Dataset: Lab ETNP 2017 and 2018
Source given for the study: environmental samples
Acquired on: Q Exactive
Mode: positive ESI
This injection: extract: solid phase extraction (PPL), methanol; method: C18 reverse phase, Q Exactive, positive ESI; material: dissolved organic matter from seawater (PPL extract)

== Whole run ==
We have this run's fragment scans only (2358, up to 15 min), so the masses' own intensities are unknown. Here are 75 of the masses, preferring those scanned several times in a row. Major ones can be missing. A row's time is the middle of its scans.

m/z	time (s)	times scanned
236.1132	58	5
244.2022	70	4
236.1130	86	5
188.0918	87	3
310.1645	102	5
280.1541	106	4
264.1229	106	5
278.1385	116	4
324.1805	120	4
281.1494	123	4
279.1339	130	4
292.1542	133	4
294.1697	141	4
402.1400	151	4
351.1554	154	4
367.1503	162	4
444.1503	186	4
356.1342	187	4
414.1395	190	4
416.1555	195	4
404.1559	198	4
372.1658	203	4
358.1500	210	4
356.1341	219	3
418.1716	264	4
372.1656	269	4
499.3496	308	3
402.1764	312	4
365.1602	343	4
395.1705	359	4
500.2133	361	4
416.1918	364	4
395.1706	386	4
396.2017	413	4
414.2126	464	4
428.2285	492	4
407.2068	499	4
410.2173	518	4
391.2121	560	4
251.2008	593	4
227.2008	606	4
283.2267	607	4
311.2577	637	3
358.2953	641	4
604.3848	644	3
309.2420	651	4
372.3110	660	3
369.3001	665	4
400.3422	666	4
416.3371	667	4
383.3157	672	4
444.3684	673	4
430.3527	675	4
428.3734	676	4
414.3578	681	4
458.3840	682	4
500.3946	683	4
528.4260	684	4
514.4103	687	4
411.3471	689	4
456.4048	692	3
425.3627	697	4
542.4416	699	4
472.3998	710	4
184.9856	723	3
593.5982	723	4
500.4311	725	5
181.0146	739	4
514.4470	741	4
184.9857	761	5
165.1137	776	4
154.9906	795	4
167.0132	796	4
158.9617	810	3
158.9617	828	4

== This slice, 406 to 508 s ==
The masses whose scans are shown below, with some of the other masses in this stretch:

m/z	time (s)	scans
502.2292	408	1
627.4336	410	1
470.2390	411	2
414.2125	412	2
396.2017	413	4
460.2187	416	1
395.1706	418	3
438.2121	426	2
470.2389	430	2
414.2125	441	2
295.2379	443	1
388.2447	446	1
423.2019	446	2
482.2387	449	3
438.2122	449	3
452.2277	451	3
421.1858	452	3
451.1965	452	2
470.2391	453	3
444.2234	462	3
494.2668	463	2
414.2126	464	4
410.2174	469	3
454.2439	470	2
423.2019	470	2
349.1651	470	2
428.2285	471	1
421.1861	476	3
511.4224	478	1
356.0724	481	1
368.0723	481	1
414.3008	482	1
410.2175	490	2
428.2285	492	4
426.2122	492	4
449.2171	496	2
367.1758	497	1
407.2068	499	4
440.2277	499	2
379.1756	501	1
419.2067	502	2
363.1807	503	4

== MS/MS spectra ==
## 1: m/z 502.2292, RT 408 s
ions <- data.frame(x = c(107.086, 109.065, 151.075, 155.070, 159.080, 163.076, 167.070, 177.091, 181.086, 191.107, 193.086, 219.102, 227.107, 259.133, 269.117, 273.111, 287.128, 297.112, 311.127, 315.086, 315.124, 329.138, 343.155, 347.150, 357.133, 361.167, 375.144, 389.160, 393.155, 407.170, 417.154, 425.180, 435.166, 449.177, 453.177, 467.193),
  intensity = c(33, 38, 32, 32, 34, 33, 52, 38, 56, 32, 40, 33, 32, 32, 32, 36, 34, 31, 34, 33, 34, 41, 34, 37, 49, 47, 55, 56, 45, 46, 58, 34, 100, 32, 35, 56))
C23H36NO11+; most likely C23H32O11 as [M+NH4]+. No structure assigned. Confidence 0.95.

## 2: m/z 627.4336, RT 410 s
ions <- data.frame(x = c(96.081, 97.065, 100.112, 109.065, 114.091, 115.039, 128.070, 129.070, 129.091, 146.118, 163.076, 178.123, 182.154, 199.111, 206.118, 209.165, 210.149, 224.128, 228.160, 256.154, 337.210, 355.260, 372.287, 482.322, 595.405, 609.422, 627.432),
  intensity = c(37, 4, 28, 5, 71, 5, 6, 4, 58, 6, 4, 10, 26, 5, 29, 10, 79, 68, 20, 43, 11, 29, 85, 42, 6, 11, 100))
Precursor loses H2O to 609.422. C32H59N4O8+; most likely C32H58N4O8 as [M+H]+. No structure assigned. Confidence 0.99. Class: Fatty Acyls.
Chance of each structure for C32H58N4O8 [M+H]+: COC(=O)CCCCCNC(=O)CCCCC(=O)NCCCCCCNC(=O)CCCCC(=O)NCCCCCC(=O)OC (in silico): 9%; COC(=O)CCCCCNC(=O)CCCCCNC(=O)CCCCCNC(=O)CCCCCNC(=O)CCCCC(=O)OC: 5%; not listed: 86%

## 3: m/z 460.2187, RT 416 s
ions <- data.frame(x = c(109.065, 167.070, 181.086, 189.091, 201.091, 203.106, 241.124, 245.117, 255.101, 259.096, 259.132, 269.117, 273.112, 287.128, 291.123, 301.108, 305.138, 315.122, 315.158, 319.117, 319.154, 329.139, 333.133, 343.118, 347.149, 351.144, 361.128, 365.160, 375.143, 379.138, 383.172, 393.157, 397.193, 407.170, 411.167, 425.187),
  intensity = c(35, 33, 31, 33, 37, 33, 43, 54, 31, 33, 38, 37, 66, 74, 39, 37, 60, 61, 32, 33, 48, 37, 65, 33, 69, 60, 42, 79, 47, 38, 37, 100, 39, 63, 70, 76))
The ion is C21H34NO10+. Confidence 0.91.

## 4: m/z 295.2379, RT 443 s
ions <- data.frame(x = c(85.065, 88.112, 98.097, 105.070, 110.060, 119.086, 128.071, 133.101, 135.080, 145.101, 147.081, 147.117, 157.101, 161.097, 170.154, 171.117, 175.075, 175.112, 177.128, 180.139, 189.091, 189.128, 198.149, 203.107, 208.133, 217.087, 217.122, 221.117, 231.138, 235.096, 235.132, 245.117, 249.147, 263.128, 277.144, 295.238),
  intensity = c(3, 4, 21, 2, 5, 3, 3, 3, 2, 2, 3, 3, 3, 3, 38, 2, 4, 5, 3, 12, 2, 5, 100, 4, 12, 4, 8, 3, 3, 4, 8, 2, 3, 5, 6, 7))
The ion is C17H31N2O2+. Confidence 0.91.

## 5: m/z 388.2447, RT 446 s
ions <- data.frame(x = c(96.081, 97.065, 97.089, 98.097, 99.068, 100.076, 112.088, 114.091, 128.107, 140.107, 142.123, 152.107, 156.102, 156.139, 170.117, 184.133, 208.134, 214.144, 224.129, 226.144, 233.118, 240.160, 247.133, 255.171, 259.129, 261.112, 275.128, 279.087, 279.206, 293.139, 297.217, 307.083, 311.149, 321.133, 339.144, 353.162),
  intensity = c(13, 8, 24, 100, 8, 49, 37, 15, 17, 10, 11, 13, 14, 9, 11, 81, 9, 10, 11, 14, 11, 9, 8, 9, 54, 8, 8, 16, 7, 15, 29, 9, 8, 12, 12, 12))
By mass alone: 156.102 C8H14NO2+, 152.107 C9H14NO+, 114.091 C6H12NO+, 98.097 C6H12N+, 96.081 C6H10N+. Formula candidates: C18H34N3O6+, score 0.11.

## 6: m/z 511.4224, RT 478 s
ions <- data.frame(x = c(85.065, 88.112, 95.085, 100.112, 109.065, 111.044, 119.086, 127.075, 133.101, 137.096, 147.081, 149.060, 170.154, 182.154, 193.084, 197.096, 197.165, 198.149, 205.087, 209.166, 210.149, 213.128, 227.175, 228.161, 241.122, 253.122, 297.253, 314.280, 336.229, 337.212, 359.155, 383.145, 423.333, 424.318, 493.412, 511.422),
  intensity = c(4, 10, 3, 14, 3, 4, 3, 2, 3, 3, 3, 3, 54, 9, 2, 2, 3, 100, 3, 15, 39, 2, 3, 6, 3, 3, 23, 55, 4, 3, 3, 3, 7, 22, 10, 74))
C28H55N4O4+; most likely C28H54N4O4 as [M+H]+. No structure assigned. Confidence 0.96.
Chance of each structure for C28H54N4O4 [M+H]+: CCCCCNC(=O)CCCCC(=O)NCCCCCCNC(=O)CCCCC(=O)NCCCCC (in silico): 17%; not listed: 83%

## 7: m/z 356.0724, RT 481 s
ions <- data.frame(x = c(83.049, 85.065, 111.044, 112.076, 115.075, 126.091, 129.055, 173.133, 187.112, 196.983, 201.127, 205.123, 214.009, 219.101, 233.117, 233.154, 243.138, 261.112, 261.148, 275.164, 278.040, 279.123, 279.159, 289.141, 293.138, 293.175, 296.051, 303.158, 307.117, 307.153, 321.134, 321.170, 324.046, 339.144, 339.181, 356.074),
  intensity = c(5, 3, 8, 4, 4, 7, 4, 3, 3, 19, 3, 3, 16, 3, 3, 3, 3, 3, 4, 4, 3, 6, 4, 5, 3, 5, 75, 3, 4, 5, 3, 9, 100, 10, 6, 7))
Precursor loses CH4O to 324.046, C2H4O2 to 296.051. Formula candidates: C13H14N3O9+, score 0.38.

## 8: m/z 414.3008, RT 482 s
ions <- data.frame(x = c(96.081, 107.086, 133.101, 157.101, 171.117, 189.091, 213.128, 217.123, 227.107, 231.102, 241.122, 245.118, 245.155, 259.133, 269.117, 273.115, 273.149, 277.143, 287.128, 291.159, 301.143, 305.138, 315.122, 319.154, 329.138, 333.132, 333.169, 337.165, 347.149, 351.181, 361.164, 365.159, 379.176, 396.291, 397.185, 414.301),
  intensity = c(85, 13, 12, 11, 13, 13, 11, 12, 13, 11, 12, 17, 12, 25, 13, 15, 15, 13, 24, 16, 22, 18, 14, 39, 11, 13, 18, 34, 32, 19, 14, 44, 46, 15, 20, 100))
Precursor loses H2O to 396.291. Best ion formula, uncertain: C26H40NO3+. Much of the strong signal is not assigned to this ion.

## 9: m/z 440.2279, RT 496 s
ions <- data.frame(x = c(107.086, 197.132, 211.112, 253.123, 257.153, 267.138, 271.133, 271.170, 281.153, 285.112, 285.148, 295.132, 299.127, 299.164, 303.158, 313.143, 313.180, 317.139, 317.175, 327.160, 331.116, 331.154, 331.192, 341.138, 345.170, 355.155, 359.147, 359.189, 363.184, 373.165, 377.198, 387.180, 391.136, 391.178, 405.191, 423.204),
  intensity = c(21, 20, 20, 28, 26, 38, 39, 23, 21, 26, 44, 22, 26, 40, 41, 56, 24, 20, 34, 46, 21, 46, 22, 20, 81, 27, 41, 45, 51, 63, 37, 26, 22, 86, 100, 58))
C22H34NO8+; most likely C22H30O8 as [M+NH4]+. No structure assigned. Confidence 0.95.

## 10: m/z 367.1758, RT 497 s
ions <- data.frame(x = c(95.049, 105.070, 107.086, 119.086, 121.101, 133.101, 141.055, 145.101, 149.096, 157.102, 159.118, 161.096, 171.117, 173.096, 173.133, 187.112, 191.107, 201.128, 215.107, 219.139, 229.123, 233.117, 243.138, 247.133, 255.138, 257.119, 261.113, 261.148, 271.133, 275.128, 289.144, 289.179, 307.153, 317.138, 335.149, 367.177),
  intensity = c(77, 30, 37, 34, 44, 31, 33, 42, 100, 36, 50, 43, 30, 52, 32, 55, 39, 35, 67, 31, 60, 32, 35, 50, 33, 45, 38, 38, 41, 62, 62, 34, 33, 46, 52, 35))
The ion is C19H27O7+. Confidence 1.00.

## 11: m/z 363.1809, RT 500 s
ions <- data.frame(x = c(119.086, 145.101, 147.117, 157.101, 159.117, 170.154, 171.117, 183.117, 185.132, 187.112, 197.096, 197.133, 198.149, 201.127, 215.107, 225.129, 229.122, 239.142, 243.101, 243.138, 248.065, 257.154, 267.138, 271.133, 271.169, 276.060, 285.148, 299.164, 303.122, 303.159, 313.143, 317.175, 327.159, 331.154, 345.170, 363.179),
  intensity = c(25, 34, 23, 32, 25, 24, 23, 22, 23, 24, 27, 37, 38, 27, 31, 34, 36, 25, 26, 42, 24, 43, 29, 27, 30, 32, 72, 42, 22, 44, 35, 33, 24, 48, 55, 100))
The ion is C20H27O6+. Confidence 1.00.

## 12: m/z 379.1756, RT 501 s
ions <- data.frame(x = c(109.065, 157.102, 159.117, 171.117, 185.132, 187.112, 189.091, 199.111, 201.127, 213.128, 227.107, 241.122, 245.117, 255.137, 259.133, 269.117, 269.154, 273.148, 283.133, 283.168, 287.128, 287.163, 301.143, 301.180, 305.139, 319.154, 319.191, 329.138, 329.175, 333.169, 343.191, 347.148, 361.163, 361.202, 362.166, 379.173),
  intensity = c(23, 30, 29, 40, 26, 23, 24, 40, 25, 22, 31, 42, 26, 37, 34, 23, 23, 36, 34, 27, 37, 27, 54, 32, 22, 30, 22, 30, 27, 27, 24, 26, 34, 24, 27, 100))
The ion is C20H27O7+. Confidence 1.00.

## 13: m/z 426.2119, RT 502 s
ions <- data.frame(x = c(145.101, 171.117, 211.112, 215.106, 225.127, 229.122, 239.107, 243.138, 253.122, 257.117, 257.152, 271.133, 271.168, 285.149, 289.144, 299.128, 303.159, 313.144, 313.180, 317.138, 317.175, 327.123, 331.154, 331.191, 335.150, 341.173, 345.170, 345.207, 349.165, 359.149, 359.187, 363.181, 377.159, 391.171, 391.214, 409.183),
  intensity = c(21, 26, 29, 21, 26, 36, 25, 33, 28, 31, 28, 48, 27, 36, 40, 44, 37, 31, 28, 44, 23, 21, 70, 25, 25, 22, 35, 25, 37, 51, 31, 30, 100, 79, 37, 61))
C21H32NO8+; most likely C21H28O8 as [M+NH4]+. No structure assigned. Confidence 0.97.

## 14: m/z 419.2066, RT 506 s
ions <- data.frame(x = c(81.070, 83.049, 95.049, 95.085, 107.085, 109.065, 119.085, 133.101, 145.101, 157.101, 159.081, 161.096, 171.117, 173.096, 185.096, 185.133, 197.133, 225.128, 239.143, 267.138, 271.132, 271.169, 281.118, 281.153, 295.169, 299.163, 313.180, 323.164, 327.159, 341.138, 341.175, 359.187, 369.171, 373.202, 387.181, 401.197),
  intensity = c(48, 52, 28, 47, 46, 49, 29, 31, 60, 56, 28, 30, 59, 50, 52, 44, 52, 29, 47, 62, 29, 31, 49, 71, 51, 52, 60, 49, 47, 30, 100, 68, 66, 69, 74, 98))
The ion is C23H31O7+. Confidence 1.00. Class: Prenol lipids.

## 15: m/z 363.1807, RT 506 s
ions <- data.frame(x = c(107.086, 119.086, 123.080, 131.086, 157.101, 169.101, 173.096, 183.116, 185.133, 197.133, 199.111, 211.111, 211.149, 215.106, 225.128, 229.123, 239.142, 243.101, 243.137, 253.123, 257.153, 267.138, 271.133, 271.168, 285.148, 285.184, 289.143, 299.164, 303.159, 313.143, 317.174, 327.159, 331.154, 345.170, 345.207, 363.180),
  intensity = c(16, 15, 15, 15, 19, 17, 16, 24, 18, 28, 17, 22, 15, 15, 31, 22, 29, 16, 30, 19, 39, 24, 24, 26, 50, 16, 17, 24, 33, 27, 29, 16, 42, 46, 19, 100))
The ion is C20H27O6+. Confidence 1.00.

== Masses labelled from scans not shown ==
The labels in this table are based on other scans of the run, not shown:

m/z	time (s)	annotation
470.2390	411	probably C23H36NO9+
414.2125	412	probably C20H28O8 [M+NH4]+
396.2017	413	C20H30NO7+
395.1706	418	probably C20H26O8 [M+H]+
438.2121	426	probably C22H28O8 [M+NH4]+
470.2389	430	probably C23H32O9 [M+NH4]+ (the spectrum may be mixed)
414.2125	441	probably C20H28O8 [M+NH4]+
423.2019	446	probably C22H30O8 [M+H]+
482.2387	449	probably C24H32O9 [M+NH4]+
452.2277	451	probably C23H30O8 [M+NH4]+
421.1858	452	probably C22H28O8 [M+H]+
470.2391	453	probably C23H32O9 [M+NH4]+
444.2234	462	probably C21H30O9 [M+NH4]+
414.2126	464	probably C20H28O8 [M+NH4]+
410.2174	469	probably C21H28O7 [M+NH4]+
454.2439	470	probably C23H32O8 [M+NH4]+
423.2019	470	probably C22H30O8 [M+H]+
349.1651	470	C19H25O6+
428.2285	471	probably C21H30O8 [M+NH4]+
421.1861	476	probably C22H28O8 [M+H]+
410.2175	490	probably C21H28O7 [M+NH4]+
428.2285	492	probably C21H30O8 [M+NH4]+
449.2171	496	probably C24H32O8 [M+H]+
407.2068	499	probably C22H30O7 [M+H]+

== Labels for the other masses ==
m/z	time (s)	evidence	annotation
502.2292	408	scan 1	probably C23H32O11 [M+NH4]+
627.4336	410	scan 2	probably C32H58N4O8 [M+H]+
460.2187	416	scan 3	C21H34NO10+
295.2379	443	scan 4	C17H31N2O2+
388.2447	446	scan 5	no label
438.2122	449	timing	probably [M+NH4]+ of the molecule that gives 421.1858 (C22H28O8)
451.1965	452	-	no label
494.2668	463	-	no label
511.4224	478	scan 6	probably C28H54N4O4 [M+H]+
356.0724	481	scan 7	no label
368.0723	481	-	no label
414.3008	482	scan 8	tentatively C26H40NO3+ (the spectrum may be mixed)
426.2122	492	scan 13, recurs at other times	probably C21H28O8 [M+NH4]+ (perhaps background, or a peak's tail)
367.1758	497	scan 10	C19H27O7+
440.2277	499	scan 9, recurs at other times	probably C22H30O8 [M+NH4]+ (perhaps background, or a peak's tail)
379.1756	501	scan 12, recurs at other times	C20H27O7+ (perhaps background, or a peak's tail)
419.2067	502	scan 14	C23H31O7+
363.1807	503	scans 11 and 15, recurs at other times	C20H27O6+ (perhaps background, or a peak's tail)

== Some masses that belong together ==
- At 452 s, 2 masses probably come from one molecule, C22H28O8: 421.1858 [M+H]+ and 438.2122 [M+NH4]+.